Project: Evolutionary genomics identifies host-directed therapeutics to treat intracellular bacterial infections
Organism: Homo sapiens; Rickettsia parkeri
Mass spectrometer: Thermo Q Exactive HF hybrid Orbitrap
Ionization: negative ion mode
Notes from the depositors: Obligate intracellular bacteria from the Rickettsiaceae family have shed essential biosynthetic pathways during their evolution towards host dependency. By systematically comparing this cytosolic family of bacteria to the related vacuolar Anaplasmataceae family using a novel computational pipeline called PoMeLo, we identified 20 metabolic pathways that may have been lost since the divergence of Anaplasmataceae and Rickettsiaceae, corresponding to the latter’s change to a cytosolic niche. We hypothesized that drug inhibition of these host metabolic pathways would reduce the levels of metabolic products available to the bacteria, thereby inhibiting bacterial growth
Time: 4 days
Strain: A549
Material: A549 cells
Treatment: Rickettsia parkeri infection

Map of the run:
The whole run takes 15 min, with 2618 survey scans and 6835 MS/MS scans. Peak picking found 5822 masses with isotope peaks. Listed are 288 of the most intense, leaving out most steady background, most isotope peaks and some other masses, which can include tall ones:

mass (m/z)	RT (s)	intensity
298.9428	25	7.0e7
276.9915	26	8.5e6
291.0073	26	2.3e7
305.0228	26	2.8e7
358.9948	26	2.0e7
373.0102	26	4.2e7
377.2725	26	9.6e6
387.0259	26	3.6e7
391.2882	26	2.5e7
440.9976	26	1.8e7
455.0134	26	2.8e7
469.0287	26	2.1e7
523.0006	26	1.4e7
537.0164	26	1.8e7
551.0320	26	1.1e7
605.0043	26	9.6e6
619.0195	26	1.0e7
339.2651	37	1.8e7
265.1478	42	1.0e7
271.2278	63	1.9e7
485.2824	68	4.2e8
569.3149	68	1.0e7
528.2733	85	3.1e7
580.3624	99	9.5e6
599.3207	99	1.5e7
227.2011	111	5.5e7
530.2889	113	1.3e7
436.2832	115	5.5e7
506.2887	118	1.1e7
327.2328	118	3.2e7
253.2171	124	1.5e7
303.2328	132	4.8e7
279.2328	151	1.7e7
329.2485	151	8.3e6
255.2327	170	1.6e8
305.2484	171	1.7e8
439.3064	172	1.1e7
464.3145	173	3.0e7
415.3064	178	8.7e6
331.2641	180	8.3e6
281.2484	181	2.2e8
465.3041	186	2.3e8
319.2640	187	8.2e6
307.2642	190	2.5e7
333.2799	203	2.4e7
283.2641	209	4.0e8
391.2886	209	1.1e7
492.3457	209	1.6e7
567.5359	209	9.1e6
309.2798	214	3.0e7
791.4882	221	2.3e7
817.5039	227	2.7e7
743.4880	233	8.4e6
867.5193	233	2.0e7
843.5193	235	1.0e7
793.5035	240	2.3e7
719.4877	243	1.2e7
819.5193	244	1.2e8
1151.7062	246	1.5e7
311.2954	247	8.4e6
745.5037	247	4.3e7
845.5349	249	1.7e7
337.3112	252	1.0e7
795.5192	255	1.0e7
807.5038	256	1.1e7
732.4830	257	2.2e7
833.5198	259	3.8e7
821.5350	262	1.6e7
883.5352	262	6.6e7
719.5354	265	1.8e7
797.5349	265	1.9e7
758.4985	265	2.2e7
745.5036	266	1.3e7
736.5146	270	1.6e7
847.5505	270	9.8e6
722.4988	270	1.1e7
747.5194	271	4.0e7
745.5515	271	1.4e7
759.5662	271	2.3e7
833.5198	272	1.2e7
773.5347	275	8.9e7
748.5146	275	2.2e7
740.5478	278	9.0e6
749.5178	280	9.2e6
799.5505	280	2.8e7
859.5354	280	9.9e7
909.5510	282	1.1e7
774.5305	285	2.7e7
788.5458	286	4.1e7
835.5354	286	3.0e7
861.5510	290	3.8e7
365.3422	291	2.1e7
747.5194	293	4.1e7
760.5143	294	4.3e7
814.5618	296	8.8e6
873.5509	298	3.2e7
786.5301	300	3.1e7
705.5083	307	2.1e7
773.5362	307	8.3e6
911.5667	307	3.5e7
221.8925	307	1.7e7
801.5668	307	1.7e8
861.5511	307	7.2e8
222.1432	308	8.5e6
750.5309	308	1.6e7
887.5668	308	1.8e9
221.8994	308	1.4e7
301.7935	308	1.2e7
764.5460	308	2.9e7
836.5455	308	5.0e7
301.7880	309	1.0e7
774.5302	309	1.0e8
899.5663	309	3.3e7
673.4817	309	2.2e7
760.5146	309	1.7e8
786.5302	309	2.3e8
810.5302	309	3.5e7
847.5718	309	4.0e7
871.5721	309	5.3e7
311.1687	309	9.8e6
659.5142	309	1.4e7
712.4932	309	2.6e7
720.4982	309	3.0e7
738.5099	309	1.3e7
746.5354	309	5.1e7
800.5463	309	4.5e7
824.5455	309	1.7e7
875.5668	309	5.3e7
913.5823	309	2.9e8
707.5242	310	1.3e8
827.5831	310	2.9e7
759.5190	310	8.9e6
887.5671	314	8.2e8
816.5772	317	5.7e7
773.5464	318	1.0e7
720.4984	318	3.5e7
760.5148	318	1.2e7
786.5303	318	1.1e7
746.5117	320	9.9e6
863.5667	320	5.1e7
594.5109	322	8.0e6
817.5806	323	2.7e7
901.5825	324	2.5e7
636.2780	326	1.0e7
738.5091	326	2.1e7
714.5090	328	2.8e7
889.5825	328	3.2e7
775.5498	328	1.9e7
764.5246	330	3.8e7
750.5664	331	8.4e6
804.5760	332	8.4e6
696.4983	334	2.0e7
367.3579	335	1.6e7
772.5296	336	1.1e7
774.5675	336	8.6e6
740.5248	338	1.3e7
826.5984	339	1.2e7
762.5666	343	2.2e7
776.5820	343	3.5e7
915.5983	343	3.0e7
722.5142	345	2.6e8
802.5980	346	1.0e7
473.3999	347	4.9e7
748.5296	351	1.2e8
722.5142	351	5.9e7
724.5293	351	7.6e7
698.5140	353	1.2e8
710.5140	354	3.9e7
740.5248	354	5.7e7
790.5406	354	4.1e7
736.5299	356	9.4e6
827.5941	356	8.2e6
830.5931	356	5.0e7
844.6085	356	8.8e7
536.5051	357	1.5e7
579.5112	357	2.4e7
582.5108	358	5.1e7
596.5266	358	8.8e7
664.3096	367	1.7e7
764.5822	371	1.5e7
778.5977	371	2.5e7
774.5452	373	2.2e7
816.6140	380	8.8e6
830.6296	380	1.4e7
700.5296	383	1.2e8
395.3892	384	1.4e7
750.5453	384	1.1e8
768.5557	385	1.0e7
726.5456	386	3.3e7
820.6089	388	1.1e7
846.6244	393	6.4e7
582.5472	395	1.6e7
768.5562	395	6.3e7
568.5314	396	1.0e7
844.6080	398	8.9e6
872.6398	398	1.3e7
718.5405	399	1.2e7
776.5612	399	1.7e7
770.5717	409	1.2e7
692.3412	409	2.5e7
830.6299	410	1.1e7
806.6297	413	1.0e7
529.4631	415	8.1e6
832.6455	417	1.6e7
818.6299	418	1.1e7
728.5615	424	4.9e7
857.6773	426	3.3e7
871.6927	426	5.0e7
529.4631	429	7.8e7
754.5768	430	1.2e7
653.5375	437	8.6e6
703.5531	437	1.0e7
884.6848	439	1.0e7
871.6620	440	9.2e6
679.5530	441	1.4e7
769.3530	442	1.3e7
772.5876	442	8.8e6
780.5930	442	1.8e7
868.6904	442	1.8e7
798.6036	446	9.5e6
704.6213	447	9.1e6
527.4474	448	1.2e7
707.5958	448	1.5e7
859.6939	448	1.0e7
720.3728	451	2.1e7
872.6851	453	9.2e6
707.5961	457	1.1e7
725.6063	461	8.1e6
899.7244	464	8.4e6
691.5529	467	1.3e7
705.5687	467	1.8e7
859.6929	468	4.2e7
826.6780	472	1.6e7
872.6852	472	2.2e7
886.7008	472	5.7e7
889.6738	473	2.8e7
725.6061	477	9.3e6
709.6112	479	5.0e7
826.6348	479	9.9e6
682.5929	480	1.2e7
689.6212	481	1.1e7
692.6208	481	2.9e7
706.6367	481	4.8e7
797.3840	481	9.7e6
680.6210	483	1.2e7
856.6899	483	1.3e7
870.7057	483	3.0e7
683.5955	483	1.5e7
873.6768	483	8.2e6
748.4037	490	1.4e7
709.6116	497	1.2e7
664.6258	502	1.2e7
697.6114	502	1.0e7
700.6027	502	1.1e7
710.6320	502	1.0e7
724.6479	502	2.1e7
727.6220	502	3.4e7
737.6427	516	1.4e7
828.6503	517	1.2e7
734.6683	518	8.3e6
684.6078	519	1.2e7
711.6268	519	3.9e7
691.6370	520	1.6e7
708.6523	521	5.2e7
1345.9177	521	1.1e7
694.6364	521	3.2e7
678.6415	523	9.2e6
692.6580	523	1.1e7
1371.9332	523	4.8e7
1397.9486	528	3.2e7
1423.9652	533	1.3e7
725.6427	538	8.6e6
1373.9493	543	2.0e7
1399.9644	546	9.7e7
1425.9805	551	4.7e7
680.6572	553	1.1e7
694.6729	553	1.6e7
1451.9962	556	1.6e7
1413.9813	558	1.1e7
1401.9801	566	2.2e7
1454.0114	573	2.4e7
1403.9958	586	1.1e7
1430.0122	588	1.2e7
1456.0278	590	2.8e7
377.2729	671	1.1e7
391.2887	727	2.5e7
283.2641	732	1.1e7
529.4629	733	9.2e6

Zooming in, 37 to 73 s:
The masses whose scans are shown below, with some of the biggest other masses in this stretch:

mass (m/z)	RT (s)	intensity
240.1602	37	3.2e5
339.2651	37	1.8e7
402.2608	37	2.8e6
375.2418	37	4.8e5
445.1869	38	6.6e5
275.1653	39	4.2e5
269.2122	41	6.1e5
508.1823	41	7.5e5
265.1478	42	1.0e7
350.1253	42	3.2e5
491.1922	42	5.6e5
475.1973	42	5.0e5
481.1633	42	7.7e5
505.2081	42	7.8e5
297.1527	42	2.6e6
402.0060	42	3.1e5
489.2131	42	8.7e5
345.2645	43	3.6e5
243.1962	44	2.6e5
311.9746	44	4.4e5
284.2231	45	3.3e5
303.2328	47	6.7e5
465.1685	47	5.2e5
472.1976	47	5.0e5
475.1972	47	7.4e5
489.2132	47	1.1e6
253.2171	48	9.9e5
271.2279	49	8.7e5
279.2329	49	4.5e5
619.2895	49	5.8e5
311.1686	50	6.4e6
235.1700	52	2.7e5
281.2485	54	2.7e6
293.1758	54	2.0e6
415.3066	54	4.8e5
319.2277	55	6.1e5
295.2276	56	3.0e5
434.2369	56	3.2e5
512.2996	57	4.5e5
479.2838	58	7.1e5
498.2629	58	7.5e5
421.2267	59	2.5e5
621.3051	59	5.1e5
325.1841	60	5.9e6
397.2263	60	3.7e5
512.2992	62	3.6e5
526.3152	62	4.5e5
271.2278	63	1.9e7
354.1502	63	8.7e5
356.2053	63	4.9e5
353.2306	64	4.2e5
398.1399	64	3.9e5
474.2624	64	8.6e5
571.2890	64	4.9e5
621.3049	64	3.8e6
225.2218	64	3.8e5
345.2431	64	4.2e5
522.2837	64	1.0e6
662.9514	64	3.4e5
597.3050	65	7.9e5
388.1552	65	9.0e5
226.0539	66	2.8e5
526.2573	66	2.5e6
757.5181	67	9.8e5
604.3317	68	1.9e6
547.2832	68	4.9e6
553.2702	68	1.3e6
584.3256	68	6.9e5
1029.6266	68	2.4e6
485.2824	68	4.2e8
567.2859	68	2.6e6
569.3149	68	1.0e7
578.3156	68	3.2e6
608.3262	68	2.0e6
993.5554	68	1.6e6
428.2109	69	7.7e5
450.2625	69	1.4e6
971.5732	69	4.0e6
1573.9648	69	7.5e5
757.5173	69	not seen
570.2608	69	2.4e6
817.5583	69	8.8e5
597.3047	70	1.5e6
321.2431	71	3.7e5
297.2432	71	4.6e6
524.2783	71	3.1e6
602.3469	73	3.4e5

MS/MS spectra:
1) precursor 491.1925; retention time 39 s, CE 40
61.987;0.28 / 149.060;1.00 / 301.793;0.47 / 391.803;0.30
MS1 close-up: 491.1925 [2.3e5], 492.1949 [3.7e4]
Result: Ion formula probably C25H31O10-. This ion alone may not settle the call. Some main peaks are unassigned, so the spectrum may be mixed.

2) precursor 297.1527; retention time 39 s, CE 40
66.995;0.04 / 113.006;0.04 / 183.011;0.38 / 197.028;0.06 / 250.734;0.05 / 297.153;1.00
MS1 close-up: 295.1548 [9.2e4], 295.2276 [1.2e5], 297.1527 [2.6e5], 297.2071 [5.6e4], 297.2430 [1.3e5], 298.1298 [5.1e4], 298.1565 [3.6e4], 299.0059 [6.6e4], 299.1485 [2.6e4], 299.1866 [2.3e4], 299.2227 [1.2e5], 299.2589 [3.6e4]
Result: Ion C16H25O3S-, likely [M-H]- of C16H26O3S; structure open. (p = 0.93). Class: Benzene and substituted derivatives. This scan alone may not settle the call.
Annotated peaks: 113.006 C5H5OS-; 183.011 C8H7O3S-; 197.028 C9H9O3S-; 297.153 precursor
Possible structures for C16H26O3S [M-H]- (probability): 4-decan-3-ylbenzenesulfonic acid, CCCCCCCC(CC)c1ccc(S(=O)(=O)O)cc1, p=17%; 4-decan-2-ylbenzenesulfonic acid, CCCCCCCCC(C)c1ccc(S(=O)(=O)O)cc1, p=6%; 4-decylbenzenesulfonic acid, CCCCCCCCCCc1ccc(S(=O)(=O)O)cc1, p=4%; 4-decan-5-ylbenzenesulfonic acid, CCCCCC(CCCC)c1ccc(S(=O)(=O)O)cc1, p=4%; C10-LAS, CCCCCCC(CCC)c1ccc(S(=O)(=O)O)cc1, p=3%; something else, p=66%

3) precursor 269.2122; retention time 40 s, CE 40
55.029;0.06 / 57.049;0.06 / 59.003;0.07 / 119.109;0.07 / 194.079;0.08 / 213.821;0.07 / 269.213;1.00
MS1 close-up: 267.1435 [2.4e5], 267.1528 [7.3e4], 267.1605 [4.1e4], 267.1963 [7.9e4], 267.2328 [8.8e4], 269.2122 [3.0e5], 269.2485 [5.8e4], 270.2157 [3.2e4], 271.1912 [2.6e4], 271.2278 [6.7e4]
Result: Ion formula probably C16H29O3-. This scan alone may not settle the call.

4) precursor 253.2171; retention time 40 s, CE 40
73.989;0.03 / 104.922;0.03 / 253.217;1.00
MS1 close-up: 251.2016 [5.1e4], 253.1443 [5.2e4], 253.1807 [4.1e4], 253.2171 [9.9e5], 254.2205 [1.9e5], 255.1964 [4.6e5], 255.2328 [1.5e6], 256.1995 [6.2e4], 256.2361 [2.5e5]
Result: The ion is C16H29O2-. This scan alone may not settle the call.

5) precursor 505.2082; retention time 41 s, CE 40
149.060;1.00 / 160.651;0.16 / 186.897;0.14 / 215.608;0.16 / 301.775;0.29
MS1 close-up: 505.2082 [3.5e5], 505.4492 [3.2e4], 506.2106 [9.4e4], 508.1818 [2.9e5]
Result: Appears at about the same time as scan 1, and together they fit one molecule, C24H30O8, as [M+HCOO]- there and [M+CH3COO]- here. The ion is then C26H33O10-.
Annotated peaks: 149.060 C9H9O2-

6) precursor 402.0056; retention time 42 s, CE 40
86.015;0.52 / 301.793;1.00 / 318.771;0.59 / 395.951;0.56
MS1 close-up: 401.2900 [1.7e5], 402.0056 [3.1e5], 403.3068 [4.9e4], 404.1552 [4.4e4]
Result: Likely inorganic or metal-containing ion. (p = 0.65)

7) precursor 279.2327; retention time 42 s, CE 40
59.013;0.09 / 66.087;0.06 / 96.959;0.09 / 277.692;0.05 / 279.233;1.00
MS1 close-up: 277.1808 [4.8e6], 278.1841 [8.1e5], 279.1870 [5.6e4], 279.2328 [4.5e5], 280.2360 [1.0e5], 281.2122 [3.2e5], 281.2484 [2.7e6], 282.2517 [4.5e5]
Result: Ion formula probably C18H31O2-. This scan alone may not settle the call.

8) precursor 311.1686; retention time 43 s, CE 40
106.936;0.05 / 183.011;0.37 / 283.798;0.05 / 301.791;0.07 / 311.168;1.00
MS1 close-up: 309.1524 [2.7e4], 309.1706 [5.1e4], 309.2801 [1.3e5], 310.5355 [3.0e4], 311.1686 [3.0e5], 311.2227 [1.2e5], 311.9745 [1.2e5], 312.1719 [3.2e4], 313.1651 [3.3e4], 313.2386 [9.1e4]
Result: [M-H]- of C17H28O3S; probably C11-LAS, CCCCCCC(CCCC)c1ccc(S(=O)(=O)O)cc1 or a near isomer. (p = 0.75). Class: Benzene and substituted derivatives. This scan alone may not settle the call.
Annotated peaks: 183.011 C8H7O3S-; 311.168 precursor

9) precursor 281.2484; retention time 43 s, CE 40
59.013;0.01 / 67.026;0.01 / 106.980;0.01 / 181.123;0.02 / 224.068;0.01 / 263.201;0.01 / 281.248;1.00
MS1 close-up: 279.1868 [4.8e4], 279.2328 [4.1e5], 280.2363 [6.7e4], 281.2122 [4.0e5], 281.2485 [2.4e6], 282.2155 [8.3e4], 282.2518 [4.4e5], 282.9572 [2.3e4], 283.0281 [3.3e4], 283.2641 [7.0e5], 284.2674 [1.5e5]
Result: Ion formula probably C18H33O2-. This scan alone may not settle the call.

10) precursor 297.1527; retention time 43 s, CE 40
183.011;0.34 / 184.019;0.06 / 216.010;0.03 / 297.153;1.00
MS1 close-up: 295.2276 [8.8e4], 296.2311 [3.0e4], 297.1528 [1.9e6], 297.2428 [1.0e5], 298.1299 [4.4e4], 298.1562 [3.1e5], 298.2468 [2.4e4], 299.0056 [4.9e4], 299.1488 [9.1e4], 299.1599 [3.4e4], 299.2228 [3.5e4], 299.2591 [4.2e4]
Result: Ion C16H25O3S-, likely [M-H]- of C16H26O3S; structure open. (p = 0.98). Class: Benzene and substituted derivatives.
Annotated peaks: 183.011 C8H7O3S-; 184.019 C8H8O3S-•; 297.153 precursor
Possible structures for C16H26O3S [M-H]- (probability): 4-decan-3-ylbenzenesulfonic acid, CCCCCCCC(CC)c1ccc(S(=O)(=O)O)cc1, p=19%; 4-decan-2-ylbenzenesulfonic acid, CCCCCCCCC(C)c1ccc(S(=O)(=O)O)cc1, p=7%; 4-decylbenzenesulfonic acid, CCCCCCCCCCc1ccc(S(=O)(=O)O)cc1, p=5%; 4-decan-5-ylbenzenesulfonic acid, CCCCCC(CCCC)c1ccc(S(=O)(=O)O)cc1, p=4%; C10-LAS, CCCCCCC(CCC)c1ccc(S(=O)(=O)O)cc1, p=4%; something else, p=61%

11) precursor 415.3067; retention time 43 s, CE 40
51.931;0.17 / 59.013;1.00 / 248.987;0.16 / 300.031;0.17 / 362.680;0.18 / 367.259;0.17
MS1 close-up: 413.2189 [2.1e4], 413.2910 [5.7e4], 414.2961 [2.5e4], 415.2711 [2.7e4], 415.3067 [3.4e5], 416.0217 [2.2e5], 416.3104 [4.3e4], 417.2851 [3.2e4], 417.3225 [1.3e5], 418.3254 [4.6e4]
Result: Ion formula probably C23H43O6-. This scan alone may not settle the call.

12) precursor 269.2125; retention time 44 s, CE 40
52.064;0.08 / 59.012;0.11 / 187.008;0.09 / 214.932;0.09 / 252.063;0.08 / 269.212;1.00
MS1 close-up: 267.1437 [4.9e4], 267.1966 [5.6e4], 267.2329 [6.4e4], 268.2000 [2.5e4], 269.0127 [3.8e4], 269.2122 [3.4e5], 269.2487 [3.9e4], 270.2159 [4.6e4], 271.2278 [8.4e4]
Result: Ion formula probably C16H29O3-. This scan alone may not settle the call.

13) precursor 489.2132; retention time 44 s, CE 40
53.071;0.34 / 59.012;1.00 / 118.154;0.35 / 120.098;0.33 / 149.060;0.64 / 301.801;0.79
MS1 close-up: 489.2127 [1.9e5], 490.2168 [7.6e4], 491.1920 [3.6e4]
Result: Ion formula probably C26H33O9-. Some main peaks are unassigned, so the spectrum may be mixed.

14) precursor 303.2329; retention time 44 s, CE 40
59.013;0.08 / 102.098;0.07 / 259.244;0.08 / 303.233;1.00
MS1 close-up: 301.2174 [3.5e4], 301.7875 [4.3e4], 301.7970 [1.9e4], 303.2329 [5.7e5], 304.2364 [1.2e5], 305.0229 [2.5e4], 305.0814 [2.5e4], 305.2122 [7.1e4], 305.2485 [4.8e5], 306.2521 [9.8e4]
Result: Ion formula probably C20H31O2-. This scan alone may not settle the call.

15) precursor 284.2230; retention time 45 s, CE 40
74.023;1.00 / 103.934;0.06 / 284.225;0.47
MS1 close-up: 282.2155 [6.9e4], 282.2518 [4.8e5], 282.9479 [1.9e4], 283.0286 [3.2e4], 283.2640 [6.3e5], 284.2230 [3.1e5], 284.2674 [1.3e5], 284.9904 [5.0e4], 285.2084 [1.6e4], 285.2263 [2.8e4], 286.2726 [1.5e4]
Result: Ion formula probably C16H30NO3-. This scan alone may not settle the call.

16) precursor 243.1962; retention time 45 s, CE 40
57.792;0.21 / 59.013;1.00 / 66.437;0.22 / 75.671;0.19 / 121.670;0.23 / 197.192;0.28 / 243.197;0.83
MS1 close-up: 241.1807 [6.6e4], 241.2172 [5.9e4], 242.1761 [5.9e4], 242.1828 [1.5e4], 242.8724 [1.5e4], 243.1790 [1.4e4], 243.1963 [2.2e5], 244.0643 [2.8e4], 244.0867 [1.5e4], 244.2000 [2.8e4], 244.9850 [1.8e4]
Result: The ion is C14H27O3-. This scan alone may not settle the call.

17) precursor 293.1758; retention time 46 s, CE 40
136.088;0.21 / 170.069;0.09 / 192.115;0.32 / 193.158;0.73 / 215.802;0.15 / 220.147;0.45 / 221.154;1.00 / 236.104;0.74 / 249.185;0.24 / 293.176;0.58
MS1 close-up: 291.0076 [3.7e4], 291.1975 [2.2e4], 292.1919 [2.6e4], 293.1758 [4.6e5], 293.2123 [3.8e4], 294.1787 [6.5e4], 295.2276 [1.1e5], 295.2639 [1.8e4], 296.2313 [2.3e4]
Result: Losses from the precursor: CO2 to 249.185.

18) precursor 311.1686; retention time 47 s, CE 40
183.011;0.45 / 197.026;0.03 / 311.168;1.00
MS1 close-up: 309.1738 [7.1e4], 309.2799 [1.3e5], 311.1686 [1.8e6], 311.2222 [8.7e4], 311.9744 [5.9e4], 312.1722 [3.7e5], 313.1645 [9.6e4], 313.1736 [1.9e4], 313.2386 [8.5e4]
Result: The ion is C17H27O3S-. This scan alone may not settle the call.

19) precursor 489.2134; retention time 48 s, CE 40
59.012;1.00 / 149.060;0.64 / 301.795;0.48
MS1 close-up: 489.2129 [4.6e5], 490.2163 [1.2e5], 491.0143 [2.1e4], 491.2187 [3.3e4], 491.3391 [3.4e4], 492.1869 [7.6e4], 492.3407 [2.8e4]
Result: Ion formula probably C26H33O9-.

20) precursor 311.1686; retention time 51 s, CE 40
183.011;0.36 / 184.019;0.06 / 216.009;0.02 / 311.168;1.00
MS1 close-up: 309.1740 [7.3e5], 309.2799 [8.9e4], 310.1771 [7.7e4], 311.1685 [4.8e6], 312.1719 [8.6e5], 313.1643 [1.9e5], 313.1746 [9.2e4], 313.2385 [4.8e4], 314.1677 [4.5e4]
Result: Ion C17H27O3S-, likely [M-H]- of C17H28O3S; structure open. (p = 0.99). Class: Benzene and substituted derivatives.
Annotated peaks: 183.011 C8H7O3S-; 184.019 C8H8O3S-•; 311.168 precursor
Possible structures for C17H28O3S [M-H]- (probability): 4-undecan-3-ylbenzenesulfonic acid, CCCCCCCCC(CC)c1ccc(S(=O)(=O)O)cc1, p=13%; 4-undecan-6-ylbenzenesulfonic acid, CCCCCC(CCCCC)c1ccc(S(=O)(=O)O)cc1, p=11%; C11-LAS, CCCCCCC(CCCC)c1ccc(S(=O)(=O)O)cc1, p=7%; 4-undecan-2-ylbenzenesulfonic acid, CCCCCCCCCC(C)c1ccc(S(=O)(=O)O)cc1, p=7%; something else, p=62%

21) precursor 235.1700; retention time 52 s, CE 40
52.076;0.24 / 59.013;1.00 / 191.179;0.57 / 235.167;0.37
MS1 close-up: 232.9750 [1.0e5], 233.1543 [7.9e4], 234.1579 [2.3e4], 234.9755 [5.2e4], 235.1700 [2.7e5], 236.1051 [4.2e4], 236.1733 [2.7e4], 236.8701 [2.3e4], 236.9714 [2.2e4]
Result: Ion formula probably C15H23O2-.

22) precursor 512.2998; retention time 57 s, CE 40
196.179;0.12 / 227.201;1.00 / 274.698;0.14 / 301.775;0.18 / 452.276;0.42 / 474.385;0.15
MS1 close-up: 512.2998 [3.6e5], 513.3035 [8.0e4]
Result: Fragments are those of a lysophosphatidylcholine. Mass fits LPC 14:0, C22H46NO7P, as [M+HCOO]-. The spectrum gives chain length, not branching or attachment site.
Annotated peaks: 227.201 C14H27O2-

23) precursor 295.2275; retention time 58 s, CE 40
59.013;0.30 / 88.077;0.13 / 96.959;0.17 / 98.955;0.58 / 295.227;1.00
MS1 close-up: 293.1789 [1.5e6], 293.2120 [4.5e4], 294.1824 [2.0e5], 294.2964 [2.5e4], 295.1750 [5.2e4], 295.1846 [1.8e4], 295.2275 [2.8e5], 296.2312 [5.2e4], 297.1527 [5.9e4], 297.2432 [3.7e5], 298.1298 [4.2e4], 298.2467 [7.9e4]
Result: The ion is C18H31O3-. This scan alone may not settle the call.

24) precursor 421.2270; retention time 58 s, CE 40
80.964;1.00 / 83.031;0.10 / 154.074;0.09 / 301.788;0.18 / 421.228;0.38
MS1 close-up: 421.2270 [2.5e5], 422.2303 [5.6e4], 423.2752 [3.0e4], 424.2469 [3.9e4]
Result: Ion formula probably C20H37O7S-.

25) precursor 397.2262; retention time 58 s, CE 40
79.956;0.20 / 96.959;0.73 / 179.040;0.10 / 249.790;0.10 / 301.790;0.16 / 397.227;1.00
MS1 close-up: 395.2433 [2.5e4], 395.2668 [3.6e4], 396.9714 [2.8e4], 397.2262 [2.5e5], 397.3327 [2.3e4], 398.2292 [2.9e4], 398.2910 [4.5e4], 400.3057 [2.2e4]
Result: [M-H]- of C18H38O7S; a weak lead is 2-[2-(2-dodecoxyethoxy)ethoxy]ethyl hydrogen sulfate, CCCCCCCCCCCCOCCOCCOCCOS(=O)(=O)O or something close to it. (p = 0.52). Class: Organic sulfuric acids and derivatives. This scan alone may not settle the call.
Annotated peaks: 96.959 HO4S-; 397.227 precursor

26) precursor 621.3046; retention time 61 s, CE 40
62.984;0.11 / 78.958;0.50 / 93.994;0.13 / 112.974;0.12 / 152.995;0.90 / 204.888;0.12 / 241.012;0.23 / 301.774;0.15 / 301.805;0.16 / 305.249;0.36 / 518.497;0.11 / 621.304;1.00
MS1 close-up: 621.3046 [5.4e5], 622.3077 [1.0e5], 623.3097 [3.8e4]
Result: Fragments are those of a lysophosphatidylinositol. Mass fits LPI 20:3, C29H51O12P, as [M-H]-.
Annotated peaks: 152.995 C3H6O5P-; 241.012 C6H10O8P-; 621.304 precursor

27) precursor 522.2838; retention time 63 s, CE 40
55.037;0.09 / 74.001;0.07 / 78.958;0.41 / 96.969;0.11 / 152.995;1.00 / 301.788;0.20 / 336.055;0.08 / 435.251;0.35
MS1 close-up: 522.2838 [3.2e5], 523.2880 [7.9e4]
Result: Probably LPS 18:1, C24H46NO9P, as [M-H]-. This scan alone may not settle the call. (p = 0.75).
Annotated peaks: 78.958 O3P-; 96.969 H2O4P-; 152.995 C3H6O5P-; 435.251 C21H40O7P- loss of C3H5NO2

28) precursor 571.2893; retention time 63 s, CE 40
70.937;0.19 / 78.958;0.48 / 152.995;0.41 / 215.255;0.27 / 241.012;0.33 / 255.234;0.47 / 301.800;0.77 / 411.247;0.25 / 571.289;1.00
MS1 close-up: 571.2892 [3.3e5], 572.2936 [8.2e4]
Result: lysophosphatidylinositol; LPI 16:0; C25H49O12P; [M-H]-.
Annotated peaks: 78.958 O3P-; 152.995 C3H6O5P-; 241.012 C6H10O8P-; 571.289 precursor

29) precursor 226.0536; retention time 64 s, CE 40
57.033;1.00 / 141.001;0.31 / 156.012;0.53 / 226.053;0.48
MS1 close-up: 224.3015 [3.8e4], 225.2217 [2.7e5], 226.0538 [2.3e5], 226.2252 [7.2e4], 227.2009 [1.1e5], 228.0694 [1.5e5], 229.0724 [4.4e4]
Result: The ion is C10H12NO3S-.

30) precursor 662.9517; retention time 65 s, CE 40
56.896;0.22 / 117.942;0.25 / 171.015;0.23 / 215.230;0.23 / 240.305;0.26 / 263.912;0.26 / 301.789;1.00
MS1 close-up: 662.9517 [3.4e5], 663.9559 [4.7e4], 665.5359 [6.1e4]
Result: Likely inorganic or metal-containing ion. (p = 0.65)

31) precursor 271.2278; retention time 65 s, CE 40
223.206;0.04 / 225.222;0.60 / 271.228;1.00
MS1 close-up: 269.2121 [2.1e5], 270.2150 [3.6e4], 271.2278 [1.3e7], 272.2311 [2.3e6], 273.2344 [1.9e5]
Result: The ion is C16H31O3-. (p = 1.00). Class: Fatty Acyls.
Annotated peaks: 223.206 C15H27O- loss of CH4O2; 225.222 C15H29O- loss of CH2O2; 271.228 precursor

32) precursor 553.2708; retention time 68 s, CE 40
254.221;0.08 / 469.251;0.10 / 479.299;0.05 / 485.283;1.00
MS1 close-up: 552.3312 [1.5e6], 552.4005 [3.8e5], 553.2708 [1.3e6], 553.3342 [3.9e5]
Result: Ion formula probably C30H43NaO6P-. This ion alone may not settle the call. (p = 0.65).
Annotated peaks: 469.251 C28H38O4P- loss of C2H5NaO2; 485.283 C29H42O4P- loss of CHNaO2

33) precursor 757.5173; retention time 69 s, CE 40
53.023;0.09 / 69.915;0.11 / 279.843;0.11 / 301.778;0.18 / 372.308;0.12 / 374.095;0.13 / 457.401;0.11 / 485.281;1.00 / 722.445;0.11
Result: Candidate ion formulas, none certain: C47H69N2O6-, score 0.11.

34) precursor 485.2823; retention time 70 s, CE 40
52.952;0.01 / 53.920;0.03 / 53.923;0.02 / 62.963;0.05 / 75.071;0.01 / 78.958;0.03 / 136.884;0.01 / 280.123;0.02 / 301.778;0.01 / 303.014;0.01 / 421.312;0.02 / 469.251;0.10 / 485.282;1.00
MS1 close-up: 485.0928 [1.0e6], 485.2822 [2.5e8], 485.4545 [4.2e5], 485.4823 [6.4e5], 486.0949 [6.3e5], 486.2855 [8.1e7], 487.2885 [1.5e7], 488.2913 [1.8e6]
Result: Ion formula probably C29H42O4P-. This scan alone may not settle the call.

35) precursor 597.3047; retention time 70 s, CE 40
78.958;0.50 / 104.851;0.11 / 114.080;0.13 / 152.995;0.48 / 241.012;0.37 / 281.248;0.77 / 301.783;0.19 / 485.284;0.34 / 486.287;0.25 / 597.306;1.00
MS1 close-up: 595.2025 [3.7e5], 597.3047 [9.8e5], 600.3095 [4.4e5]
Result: LPI 18:1, C27H51O12P, [M-H]-; lysophosphatidylinositol by its class-specific fragments.
Annotated peaks: 78.958 O3P-; 152.995 C3H6O5P-; 241.012 C6H10O8P-; 281.248 C18H33O2-; 597.306 precursor

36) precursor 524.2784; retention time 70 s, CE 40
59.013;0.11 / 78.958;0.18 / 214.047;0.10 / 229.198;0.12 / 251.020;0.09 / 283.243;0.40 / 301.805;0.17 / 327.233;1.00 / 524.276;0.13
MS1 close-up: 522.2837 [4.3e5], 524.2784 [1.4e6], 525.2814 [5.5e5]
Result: Fragments are those of a lysophosphatidylethanolamine. Mass fits LPE 22:6, C27H44NO7P, as [M-H]-.
Annotated peaks: 283.243 C21H31-; 327.233 C22H31O2-; 524.276 precursor

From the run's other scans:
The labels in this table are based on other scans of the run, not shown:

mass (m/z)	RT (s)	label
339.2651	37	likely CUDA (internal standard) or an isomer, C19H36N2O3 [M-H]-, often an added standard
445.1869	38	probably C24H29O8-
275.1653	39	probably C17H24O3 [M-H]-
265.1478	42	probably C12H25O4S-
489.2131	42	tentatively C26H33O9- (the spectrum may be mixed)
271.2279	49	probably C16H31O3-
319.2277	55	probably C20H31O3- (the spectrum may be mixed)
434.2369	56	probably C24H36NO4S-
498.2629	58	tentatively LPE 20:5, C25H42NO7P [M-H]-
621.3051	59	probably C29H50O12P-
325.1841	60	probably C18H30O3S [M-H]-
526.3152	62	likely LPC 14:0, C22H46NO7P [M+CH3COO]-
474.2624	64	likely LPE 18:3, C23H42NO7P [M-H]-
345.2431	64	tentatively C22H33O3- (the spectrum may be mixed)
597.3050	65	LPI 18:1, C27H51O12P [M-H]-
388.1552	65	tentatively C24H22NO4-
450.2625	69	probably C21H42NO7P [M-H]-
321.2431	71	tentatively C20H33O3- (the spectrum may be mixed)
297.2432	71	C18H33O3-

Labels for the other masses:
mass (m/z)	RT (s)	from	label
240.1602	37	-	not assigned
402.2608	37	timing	probably [M+NO3]- of the molecule that gives 339.2651 (likely CUDA (internal standard) or an isomer), often an added standard
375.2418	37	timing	probably [M+Cl]- of the molecule that gives 339.2651 (likely CUDA (internal standard) or an isomer), often an added standard
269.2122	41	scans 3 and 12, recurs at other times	tentatively C16H29O3- (perhaps background, or a peak's tail)
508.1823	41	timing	probably [M+NO3]- of the molecule that gives 505.2081 (tentatively C24H30O8)
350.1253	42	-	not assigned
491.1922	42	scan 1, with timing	probably [M+HCOO]- of the molecule that gives 505.2081 (tentatively C24H30O8)
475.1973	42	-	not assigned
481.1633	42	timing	probably [M+Cl]- of the molecule that gives 505.2081 (tentatively C24H30O8)
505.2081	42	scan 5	tentatively C26H33O10-, which with 491.1922, 481.1633 and 508.1823 fits [M+CH3COO]- of C24H30O8
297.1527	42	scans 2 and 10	probably C16H26O3S [M-H]-
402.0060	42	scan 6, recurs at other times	probably an inorganic or metal-containing ion (perhaps background, or a peak's tail)
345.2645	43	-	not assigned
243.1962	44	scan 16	probably C14H27O3-
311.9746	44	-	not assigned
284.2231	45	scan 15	tentatively C16H30NO3-
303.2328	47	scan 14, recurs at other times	tentatively C20H31O2- (perhaps background, or a peak's tail)
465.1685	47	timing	probably [M+Cl]- of the molecule that gives 489.2132 (tentatively C24H30O7)
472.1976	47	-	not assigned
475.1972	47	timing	probably [M+HCOO]- of the molecule that gives 489.2132 (tentatively C24H30O7)
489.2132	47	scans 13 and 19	tentatively C26H33O9- (the spectrum may be mixed), which with 475.1972 and 465.1685 fits [M+CH3COO]- of C24H30O7
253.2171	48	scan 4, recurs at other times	probably C16H29O2- (perhaps background, or a peak's tail)
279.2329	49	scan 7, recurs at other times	tentatively C18H31O2- (perhaps background, or a peak's tail)
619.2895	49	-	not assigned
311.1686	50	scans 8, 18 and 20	likely C11-LAS or an isomer, C17H28O3S [M-H]-, usually a lab contaminant
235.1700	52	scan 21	tentatively C15H23O2-
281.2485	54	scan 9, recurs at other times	tentatively C18H33O2- (perhaps background, or a peak's tail)
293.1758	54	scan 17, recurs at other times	not assigned (perhaps background, or a peak's tail)
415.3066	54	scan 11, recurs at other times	tentatively C23H43O6- (perhaps background, or a peak's tail)
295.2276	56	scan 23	probably C18H31O3-
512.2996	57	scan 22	LPC 14:0, C22H46NO7P [M+HCOO]-
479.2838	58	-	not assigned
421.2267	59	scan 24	tentatively C20H37O7S-
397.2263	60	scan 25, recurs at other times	tentatively 2-[2-(2-dodecoxyethoxy)ethoxy]ethyl hydrogen sulfate or an isomer, C18H38O7S [M-H]-, usually a lab contaminant (perhaps background, or a peak's tail)
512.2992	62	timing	probably [M+HCOO]- of the molecule that gives 526.3152 (likely LPC 14:0)
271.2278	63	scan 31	C16H31O3-
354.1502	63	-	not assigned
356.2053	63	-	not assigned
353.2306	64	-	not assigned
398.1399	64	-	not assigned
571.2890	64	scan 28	LPI 16:0, C25H49O12P [M-H]-
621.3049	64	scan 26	LPI 20:3, C29H51O12P [M-H]-
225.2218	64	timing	probably an in-source fragment of the molecule that gives 271.2278 (C16H31O3-)
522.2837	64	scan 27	likely LPS 18:1, C24H46NO9P [M-H]-
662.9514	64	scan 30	probably an inorganic or metal-containing ion
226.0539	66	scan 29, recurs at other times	probably C10H12NO3S- (perhaps background, or a peak's tail)
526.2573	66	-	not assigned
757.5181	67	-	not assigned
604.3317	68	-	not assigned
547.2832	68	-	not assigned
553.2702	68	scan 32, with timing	probably [M-H+HCOONa]- of the molecule that gives 485.2824 (tentatively C29H43O4P)
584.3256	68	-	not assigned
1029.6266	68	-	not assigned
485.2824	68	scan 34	tentatively C29H42O4P-, which with 553.2702, 567.2859, 971.5732 and 993.5554 fits [M-H]- of C29H43O4P
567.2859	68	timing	probably [M-H+CH3COONa]- of the molecule that gives 485.2824 (tentatively C29H43O4P)
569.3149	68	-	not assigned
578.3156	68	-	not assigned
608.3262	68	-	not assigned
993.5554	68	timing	probably [2M+Na-2H]- of the molecule that gives 485.2824 (tentatively C29H43O4P)
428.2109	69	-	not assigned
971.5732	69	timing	probably [2M-H]- of the molecule that gives 485.2824 (tentatively C29H43O4P)
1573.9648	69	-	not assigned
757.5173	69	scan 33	not assigned
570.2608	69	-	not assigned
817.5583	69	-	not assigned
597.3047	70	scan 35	LPI 18:1, C27H51O12P [M-H]-
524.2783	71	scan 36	LPE 22:6, C27H44NO7P [M-H]-
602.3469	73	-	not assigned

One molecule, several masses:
- At 37 s, 3 masses probably come from one molecule, likely CUDA (internal standard) or an isomer (C19H36N2O3), often an added standard: 339.2651 [M-H]-, 375.2418 [M+Cl]- and 402.2608 [M+NO3]-.
- At 42 s, 4 masses probably come from one molecule, C24H30O8: 505.2081 [M+CH3COO]-, 491.1922 [M+HCOO]-, 481.1633 [M+Cl]- and 508.1823 [M+NO3]-.
- At 47 s, 3 masses probably come from one molecule, C24H30O7: 489.2132 [M+CH3COO]-, 475.1972 [M+HCOO]- and 465.1685 [M+Cl]-.
- At 62 s, 2 masses probably come from one molecule, likely LPC 14:0 (C22H46NO7P): 526.3152 [M+CH3COO]- and 512.2992 [M+HCOO]-.
- At 68 s, 5 masses probably come from one molecule, C29H43O4P: 485.2824 [M-H]-, 553.2702 [M-H+HCOONa]-, 567.2859 [M-H+CH3COONa]-, 971.5732 [2M-H]- and 993.5554 [2M+Na-2H]-.